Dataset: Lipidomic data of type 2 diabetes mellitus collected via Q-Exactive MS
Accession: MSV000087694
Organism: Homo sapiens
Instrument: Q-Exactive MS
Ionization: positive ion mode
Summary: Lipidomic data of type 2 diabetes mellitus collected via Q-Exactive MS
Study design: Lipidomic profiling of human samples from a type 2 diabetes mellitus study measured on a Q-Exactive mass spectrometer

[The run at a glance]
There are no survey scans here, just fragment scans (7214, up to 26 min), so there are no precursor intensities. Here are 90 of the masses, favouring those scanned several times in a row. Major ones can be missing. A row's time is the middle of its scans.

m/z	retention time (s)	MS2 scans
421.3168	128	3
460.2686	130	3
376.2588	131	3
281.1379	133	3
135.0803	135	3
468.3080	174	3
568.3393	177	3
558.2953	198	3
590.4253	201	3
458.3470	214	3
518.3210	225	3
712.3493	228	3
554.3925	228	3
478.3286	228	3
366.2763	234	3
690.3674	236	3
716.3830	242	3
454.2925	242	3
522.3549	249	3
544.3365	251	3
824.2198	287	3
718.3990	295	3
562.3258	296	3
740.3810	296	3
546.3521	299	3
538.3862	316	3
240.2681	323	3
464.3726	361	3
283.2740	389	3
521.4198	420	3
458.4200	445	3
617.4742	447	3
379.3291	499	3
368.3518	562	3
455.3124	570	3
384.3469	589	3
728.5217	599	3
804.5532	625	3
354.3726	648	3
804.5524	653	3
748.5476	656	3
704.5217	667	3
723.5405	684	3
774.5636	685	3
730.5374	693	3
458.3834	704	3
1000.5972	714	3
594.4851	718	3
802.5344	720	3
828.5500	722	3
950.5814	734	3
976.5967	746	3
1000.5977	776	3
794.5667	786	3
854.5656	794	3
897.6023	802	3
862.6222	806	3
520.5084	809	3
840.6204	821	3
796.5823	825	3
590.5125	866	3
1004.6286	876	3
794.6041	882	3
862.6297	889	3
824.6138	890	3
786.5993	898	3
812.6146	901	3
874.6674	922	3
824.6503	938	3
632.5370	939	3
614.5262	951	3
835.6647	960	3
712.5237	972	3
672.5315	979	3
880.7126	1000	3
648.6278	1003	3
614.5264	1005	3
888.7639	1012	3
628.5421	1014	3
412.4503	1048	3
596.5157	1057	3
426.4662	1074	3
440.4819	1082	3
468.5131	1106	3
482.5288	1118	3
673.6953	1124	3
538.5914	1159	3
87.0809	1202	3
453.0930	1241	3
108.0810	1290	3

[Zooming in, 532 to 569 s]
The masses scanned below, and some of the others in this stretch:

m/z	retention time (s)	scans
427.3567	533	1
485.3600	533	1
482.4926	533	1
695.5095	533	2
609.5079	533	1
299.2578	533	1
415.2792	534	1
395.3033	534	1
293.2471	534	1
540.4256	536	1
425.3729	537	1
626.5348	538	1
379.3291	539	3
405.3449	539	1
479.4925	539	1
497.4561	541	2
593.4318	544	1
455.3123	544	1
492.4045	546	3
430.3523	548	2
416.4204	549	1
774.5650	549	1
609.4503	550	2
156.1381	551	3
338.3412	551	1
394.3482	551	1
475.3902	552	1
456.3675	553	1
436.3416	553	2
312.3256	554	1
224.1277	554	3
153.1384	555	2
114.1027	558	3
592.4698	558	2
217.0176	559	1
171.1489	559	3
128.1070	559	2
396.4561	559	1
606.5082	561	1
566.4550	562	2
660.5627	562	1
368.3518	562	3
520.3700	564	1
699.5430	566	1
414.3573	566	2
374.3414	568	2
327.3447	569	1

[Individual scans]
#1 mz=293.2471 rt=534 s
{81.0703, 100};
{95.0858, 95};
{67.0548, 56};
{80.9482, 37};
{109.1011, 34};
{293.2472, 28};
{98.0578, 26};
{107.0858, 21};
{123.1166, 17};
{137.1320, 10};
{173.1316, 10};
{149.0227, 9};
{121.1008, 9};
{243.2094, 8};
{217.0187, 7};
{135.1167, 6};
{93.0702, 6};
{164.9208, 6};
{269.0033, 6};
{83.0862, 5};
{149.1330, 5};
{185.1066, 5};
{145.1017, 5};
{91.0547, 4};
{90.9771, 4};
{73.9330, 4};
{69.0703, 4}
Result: The ion is C19H33O2+. Estimated probability 1.00.
Peaks: m/z 67.0548 C5H7+; m/z 81.0703 C6H9+; m/z 83.0862 C6H11+; m/z 91.0547 C7H7+; m/z 93.0702 C7H9+; m/z 95.0858 C7H11+; m/z 107.0858 C8H11+; m/z 109.1011 C8H13+; m/z 121.1008 C9H13+; m/z 123.1166 C9H15+; m/z 135.1167 C10H15+; m/z 137.1320 C10H17+; m/z 145.1017 C11H13+; m/z 149.1330 C11H17+; m/z 293.2472 C19H33O2+ precursor

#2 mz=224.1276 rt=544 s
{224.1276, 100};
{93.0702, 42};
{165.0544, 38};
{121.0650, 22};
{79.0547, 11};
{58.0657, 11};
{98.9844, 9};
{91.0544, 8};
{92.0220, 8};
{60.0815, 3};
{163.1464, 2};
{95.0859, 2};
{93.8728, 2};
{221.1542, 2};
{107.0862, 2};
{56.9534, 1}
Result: The ion is C12H18NO3+. Estimated probability 1.00.
Peaks: m/z 58.0657 C3H8N+; m/z 60.0815 C3H10N+; m/z 79.0547 C6H7+; m/z 91.0544 C7H7+; m/z 93.0702 C7H9+; m/z 95.0859 C7H11+; m/z 121.0650 C8H9O+; m/z 165.0544 C9H9O3+ loss of C3H9N; m/z 224.1276 C12H18NO3+ precursor
Chance of each structure for C12H18NO3 [M]+: 10% tyrosine betaine, C[N+](C)(C)C(Cc1ccc(O)cc1)C(=O)O; 5% C[N+](C)(C)CC(OC(=O)O)c1ccccc1 (in silico); 85% not listed

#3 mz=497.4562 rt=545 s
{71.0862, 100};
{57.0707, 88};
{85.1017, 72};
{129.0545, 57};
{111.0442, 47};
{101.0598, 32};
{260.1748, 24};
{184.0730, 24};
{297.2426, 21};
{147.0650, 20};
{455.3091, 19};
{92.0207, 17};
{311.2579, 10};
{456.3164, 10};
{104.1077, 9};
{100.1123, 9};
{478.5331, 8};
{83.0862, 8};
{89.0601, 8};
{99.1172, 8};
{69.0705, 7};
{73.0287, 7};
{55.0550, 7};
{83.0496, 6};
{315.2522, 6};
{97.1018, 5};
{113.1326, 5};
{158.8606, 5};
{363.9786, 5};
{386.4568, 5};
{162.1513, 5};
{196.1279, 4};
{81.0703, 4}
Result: The ion is C31H61O4+. Estimated probability 0.99.
Peaks: m/z 55.0550 C4H7+; m/z 57.0707 C4H9+; m/z 69.0705 C5H9+; m/z 71.0862 C5H11+; m/z 73.0287 C3H5O2+; m/z 81.0703 C6H9+; m/z 83.0496 C5H7O+; m/z 83.0862 C6H11+; m/z 85.1017 C6H13+; m/z 97.1018 C7H13+; m/z 99.1172 C7H15+; m/z 101.0598 C5H9O2+; m/z 111.0442 C6H7O2+; m/z 113.1326 C8H17+; m/z 129.0545 C6H9O3+; m/z 147.0650 C6H11O4+; m/z 297.2426 C18H33O3+; m/z 311.2579 C19H35O3+

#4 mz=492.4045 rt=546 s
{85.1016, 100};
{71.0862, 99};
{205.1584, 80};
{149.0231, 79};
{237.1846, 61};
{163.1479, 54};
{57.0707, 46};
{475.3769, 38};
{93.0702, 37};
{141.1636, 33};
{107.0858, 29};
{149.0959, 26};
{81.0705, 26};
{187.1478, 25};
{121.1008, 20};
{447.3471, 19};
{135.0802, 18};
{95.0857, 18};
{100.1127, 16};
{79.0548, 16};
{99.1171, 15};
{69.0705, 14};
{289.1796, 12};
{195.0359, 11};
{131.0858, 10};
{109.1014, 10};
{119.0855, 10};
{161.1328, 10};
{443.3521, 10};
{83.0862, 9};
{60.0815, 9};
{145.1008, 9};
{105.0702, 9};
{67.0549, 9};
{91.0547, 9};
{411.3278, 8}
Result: The ion is C30H54NO4+. Estimated probability 0.91.
Peaks: m/z 57.0707 C4H9+; m/z 67.0549 C5H7+; m/z 69.0705 C5H9+; m/z 71.0862 C5H11+; m/z 79.0548 C6H7+; m/z 81.0705 C6H9+; m/z 83.0862 C6H11+; m/z 85.1016 C6H13+; m/z 91.0547 C7H7+; m/z 93.0702 C7H9+; m/z 95.0857 C7H11+; m/z 99.1171 C7H15+; m/z 105.0702 C8H9+; m/z 107.0858 C8H11+; m/z 109.1014 C8H13+; m/z 119.0855 C9H11+; m/z 121.1008 C9H13+; m/z 131.0858 C10H11+; m/z 135.0802 C9H11O+; m/z 141.1636 C10H21+; m/z 145.1008 C11H13+; m/z 149.0231 C8H5O3+; m/z 149.0959 C10H13O+; m/z 161.1328 C12H17+; m/z 163.1479 C12H19+; m/z 187.1478 C14H19+; m/z 205.1584 C14H21O+; m/z 237.1846 C15H25O2+; m/z 411.3278 C28H43O2+; m/z 443.3521 C29H47O3+; m/z 447.3471 C28H47O4+ loss of C2H7N

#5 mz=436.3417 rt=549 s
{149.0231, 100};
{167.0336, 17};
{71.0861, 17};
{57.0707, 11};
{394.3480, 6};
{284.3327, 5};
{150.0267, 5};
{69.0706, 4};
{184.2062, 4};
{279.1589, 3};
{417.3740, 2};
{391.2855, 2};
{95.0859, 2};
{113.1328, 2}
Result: Ion C26H46NO4+, likely [M+NH4]+ of C26H42O4; structure open. Estimated probability 0.90.
Peaks: m/z 57.0707 C4H9+; m/z 69.0706 C5H9+; m/z 71.0861 C5H11+; m/z 149.0231 C8H5O3+; m/z 167.0336 C8H7O4+; m/z 184.2062 C12H26N+
Chance of each structure for C26H42O4 [M+NH4]+: 11% Dinonyl phthalate, CCCCCCCCCOC(=O)c1ccccc1C(=O)OCCCCCCCCC; 5% Octyl decyl phthalate, CCCCCCCCCCOC(=O)c1ccccc1C(=O)OCCCCCCCC; 4% 1-O-heptyl 2-O-undecyl benzene-1,2-dicarboxylate, CCCCCCCCCCCOC(=O)c1ccccc1C(=O)OCCCCCCC; 3% bis(2-ethylheptyl) benzene-1,2-dicarboxylate, CCCCCC(CC)COC(=O)c1ccccc1C(=O)OCC(CC)CCCCC; 77% not listed

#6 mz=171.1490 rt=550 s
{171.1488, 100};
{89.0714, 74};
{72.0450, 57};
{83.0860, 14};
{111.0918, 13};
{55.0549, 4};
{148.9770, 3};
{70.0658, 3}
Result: Ion C9H19N2O+, likely [M+H]+ of C9H18N2O; structure open. Estimated probability 0.92.
Peaks: m/z 55.0549 C4H7+; m/z 70.0658 C4H8N+; m/z 72.0450 C3H6NO+ loss of C6H13N; m/z 83.0860 C6H11+ loss of C3H8N2O; m/z 89.0714 C3H9N2O+ loss of C6H10; m/z 111.0918 C6H11N2+ loss of C3H8O; m/z 171.1488 C9H19N2O+ precursor
Chance of each structure for C9H18N2O [M+H]+: 28% 3-Cyclohexyl-1,1-dimethylurea, CN(C)C(=O)NC1CCCCC1; 72% not listed

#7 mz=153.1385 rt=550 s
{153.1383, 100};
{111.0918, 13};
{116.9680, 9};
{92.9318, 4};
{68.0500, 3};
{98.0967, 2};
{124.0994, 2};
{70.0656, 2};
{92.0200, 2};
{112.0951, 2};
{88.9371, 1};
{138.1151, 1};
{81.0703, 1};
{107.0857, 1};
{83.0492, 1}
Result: The ion is C9H17N2+. Estimated probability 0.99.
Peaks: m/z 68.0500 C4H6N+ loss of C5H11N; m/z 70.0656 C4H8N+ loss of C5H9N; m/z 81.0703 C6H9+ loss of C3H8N2; m/z 98.0967 C6H12N+ loss of C3H5N; m/z 107.0857 C8H11+ loss of CH6N2; m/z 111.0918 C6H11N2+ loss of C3H6; m/z 153.1383 C9H17N2+ precursor

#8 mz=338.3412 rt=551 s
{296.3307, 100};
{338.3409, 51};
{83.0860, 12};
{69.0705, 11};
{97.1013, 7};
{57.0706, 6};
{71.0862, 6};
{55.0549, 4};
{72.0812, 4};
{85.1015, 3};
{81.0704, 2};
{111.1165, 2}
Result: Ion C22H44NO+, likely [M+H]+ of C22H43NO; structure open. Estimated probability 0.72.
Peaks: m/z 55.0549 C4H7+; m/z 57.0706 C4H9+; m/z 69.0705 C5H9+; m/z 71.0862 C5H11+; m/z 83.0860 C6H11+; m/z 97.1013 C7H13+; m/z 296.3307 C20H42N+ loss of C2H2O; m/z 338.3409 C22H44NO+ precursor

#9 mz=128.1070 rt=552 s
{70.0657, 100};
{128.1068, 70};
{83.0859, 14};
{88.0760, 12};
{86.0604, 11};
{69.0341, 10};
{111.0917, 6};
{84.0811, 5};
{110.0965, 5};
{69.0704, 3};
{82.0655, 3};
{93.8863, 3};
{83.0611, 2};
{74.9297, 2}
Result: The ion is C7H14NO+. Estimated probability 0.99.
Peaks: m/z 69.0341 C4H5O+ loss of C3H9N; m/z 70.0657 C4H8N+ loss of C3H6O; m/z 83.0859 C6H11+ loss of CH3NO; m/z 84.0811 C5H10N+ loss of C2H4O; m/z 86.0604 C4H8NO+ loss of C3H6; m/z 88.0760 C4H10NO+ loss of C3H4; m/z 110.0965 C7H12N+ loss of H2O; m/z 128.1068 C7H14NO+ precursor

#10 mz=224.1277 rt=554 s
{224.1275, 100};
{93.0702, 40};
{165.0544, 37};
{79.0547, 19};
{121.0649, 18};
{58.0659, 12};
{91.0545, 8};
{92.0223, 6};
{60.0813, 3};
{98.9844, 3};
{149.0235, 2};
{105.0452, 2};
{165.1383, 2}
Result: The ion is C12H18NO3+. Estimated probability 1.00.
Peaks: m/z 58.0659 C3H8N+; m/z 60.0813 C3H10N+; m/z 79.0547 C6H7+; m/z 91.0545 C7H7+; m/z 93.0702 C7H9+; m/z 121.0649 C8H9O+; m/z 165.0544 C9H9O3+ loss of C3H9N; m/z 224.1275 C12H18NO3+ precursor
Chance of each structure for C12H18NO3 [M]+: 10% tyrosine betaine, C[N+](C)(C)C(Cc1ccc(O)cc1)C(=O)O; 5% C[N+](C)(C)CC(OC(=O)O)c1ccccc1 (in silico); 85% not listed

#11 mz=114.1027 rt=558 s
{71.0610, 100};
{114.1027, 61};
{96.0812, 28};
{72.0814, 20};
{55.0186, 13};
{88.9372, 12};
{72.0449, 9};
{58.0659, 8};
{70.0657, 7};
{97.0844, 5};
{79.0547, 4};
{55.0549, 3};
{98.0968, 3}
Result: Ion C5H12N3+, likely [M+H]+ of C5H11N3; structure open. Estimated probability 0.73.
Peaks: m/z 58.0659 C3H8N+ loss of C2H4N2; m/z 70.0657 C4H8N+ loss of CH4N2; m/z 71.0610 C3H7N2+ loss of C2H5N; m/z 72.0814 C4H10N+ loss of CH2N2; m/z 114.1027 C5H12N3+ precursor

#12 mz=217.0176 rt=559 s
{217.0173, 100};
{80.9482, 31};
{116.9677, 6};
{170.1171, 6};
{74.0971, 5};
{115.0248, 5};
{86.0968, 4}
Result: Reads as inorganic or metal-containing ion. A better scan would help confirm this. Estimated probability 0.78.

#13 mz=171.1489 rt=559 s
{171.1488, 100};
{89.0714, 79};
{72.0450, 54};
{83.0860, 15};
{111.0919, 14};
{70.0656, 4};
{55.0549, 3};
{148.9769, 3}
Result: Ion C9H19N2O+, likely [M+H]+ of C9H18N2O; structure open. Estimated probability 0.92.
Peaks: m/z 70.0656 C4H8N+; m/z 72.0450 C3H6NO+ loss of C6H13N; m/z 83.0860 C6H11+ loss of C3H8N2O; m/z 89.0714 C3H9N2O+ loss of C6H10; m/z 111.0919 C6H11N2+ loss of C3H8O; m/z 171.1488 C9H19N2O+ precursor
Chance of each structure for C9H18N2O [M+H]+: 28% 3-Cyclohexyl-1,1-dimethylurea, CN(C)C(=O)NC1CCCCC1; 72% not listed

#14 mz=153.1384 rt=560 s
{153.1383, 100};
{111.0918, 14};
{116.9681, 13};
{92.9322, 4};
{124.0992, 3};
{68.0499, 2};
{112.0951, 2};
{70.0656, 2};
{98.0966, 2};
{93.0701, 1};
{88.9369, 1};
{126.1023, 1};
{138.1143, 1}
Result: The ion is C9H17N2+. Estimated probability 0.99.
Peaks: m/z 68.0499 C4H6N+ loss of C5H11N; m/z 70.0656 C4H8N+ loss of C5H9N; m/z 93.0701 C7H9+ loss of C2H8N2; m/z 98.0966 C6H12N+ loss of C3H5N; m/z 111.0918 C6H11N2+ loss of C3H6; m/z 153.1383 C9H17N2+ precursor

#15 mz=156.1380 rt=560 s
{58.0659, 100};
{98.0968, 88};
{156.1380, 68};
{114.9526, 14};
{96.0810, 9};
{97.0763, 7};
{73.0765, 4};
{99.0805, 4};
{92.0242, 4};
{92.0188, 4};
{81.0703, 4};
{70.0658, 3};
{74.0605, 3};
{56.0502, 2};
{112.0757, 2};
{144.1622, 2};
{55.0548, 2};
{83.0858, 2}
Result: Tentatively Triacetonamine, CC1(C)CC(=O)CC(C)(C)N1 (C9H17NO, [M+H]+). Estimated probability 0.66.
Peaks: m/z 58.0659 C3H8N+ loss of C6H10O; m/z 96.0810 C6H10N+ loss of C3H8O; m/z 98.0968 C6H12N+ loss of C3H6O; m/z 99.0805 C6H11O+ loss of C3H7N; m/z 156.1380 C9H18NO+ precursor
Chance of each structure for C9H17NO [M+H]+: 66% Triacetonamine, CC1(C)CC(=O)CC(C)(C)N1; 34% not listed

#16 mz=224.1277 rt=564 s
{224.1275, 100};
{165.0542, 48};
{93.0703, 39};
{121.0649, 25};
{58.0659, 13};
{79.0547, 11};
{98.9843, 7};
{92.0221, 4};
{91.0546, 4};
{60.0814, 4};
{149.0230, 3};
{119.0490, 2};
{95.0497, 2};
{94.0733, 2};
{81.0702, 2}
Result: The ion is C12H18NO3+. Estimated probability 1.00.
Peaks: m/z 58.0659 C3H8N+; m/z 60.0814 C3H10N+; m/z 79.0547 C6H7+; m/z 91.0546 C7H7+; m/z 93.0703 C7H9+; m/z 121.0649 C8H9O+; m/z 165.0542 C9H9O3+ loss of C3H9N; m/z 224.1275 C12H18NO3+ precursor
Chance of each structure for C12H18NO3 [M]+: 10% tyrosine betaine, C[N+](C)(C)C(Cc1ccc(O)cc1)C(=O)O; 5% C[N+](C)(C)CC(OC(=O)O)c1ccccc1 (in silico); 85% not listed

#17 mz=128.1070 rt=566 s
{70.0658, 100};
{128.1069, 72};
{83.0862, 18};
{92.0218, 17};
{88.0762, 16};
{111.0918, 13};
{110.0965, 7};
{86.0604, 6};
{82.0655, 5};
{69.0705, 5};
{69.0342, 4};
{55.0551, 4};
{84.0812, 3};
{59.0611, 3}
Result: The ion is C7H14NO+. Estimated probability 0.99.
Peaks: m/z 69.0342 C4H5O+ loss of C3H9N; m/z 69.0705 C5H9+ loss of C2H5NO; m/z 70.0658 C4H8N+ loss of C3H6O; m/z 82.0655 C5H8N+ loss of C2H6O; m/z 83.0862 C6H11+ loss of CH3NO; m/z 86.0604 C4H8NO+ loss of C3H6; m/z 88.0762 C4H10NO+ loss of C3H4; m/z 110.0965 C7H12N+ loss of H2O; m/z 128.1069 C7H14NO+ precursor

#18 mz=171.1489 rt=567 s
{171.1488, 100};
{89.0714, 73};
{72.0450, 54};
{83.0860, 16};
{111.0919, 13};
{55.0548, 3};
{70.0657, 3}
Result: Ion C9H19N2O+, likely [M+H]+ of C9H18N2O; structure open. Estimated probability 0.92.
Peaks: m/z 55.0548 C4H7+; m/z 70.0657 C4H8N+; m/z 72.0450 C3H6NO+ loss of C6H13N; m/z 83.0860 C6H11+ loss of C3H8N2O; m/z 89.0714 C3H9N2O+ loss of C6H10; m/z 111.0919 C6H11N2+ loss of C3H8O; m/z 171.1488 C9H19N2O+ precursor
Chance of each structure for C9H18N2O [M+H]+: 28% 3-Cyclohexyl-1,1-dimethylurea, CN(C)C(=O)NC1CCCCC1; 72% not listed

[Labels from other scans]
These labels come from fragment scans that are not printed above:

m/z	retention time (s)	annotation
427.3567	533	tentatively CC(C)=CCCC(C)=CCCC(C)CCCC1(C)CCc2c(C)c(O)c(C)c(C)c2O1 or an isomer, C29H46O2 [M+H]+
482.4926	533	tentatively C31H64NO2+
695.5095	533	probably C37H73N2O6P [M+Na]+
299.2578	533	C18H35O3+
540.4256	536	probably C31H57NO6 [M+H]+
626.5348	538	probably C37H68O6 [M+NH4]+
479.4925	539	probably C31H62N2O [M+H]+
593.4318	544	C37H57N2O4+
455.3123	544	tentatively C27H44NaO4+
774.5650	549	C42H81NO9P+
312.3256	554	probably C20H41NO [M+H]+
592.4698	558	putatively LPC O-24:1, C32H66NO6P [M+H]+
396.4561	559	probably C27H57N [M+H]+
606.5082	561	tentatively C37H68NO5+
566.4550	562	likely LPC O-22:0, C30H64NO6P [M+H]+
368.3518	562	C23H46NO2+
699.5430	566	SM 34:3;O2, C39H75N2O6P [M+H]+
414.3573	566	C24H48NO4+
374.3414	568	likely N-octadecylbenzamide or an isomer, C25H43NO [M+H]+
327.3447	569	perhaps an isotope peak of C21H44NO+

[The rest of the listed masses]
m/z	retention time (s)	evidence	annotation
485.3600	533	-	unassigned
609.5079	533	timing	probably [M+H]+ of the molecule that gives 626.5348 (C37H68O6)
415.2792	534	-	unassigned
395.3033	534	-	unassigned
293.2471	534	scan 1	C19H33O2+
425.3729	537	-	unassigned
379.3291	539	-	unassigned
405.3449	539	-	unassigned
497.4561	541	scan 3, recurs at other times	C31H61O4+ (perhaps background, or a peak's tail)
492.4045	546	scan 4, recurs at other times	C30H54NO4+ (perhaps background, or a peak's tail)
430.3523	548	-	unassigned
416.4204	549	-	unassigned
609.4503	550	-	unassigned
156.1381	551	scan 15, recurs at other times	tentatively Triacetonamine, C9H17NO [M+H]+, usually a lab contaminant (perhaps background, or a peak's tail)
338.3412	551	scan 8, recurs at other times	probably C22H43NO [M+H]+ (perhaps background, or a peak's tail)
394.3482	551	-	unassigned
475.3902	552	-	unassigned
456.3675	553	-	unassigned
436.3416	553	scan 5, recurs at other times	probably C26H42O4 [M+NH4]+ (perhaps background, or a peak's tail)
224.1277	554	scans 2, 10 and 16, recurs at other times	C12H18NO3+ (perhaps background, or a peak's tail)
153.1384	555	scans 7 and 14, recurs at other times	C9H17N2+ (perhaps background, or a peak's tail)
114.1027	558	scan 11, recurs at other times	probably C5H11N3 [M+H]+ (perhaps background, or a peak's tail)
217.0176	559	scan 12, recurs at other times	probably an inorganic or metal-containing ion (perhaps background, or a peak's tail)
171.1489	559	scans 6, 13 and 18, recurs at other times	probably C9H18N2O [M+H]+ (perhaps background, or a peak's tail)
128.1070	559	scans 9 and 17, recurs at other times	C7H14NO+ (perhaps background, or a peak's tail)
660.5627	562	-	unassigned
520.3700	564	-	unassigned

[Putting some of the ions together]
- At 538 s, 2 masses probably come from one molecule, C37H68O6: 626.5348 [M+NH4]+ and 609.5079 [M+H]+.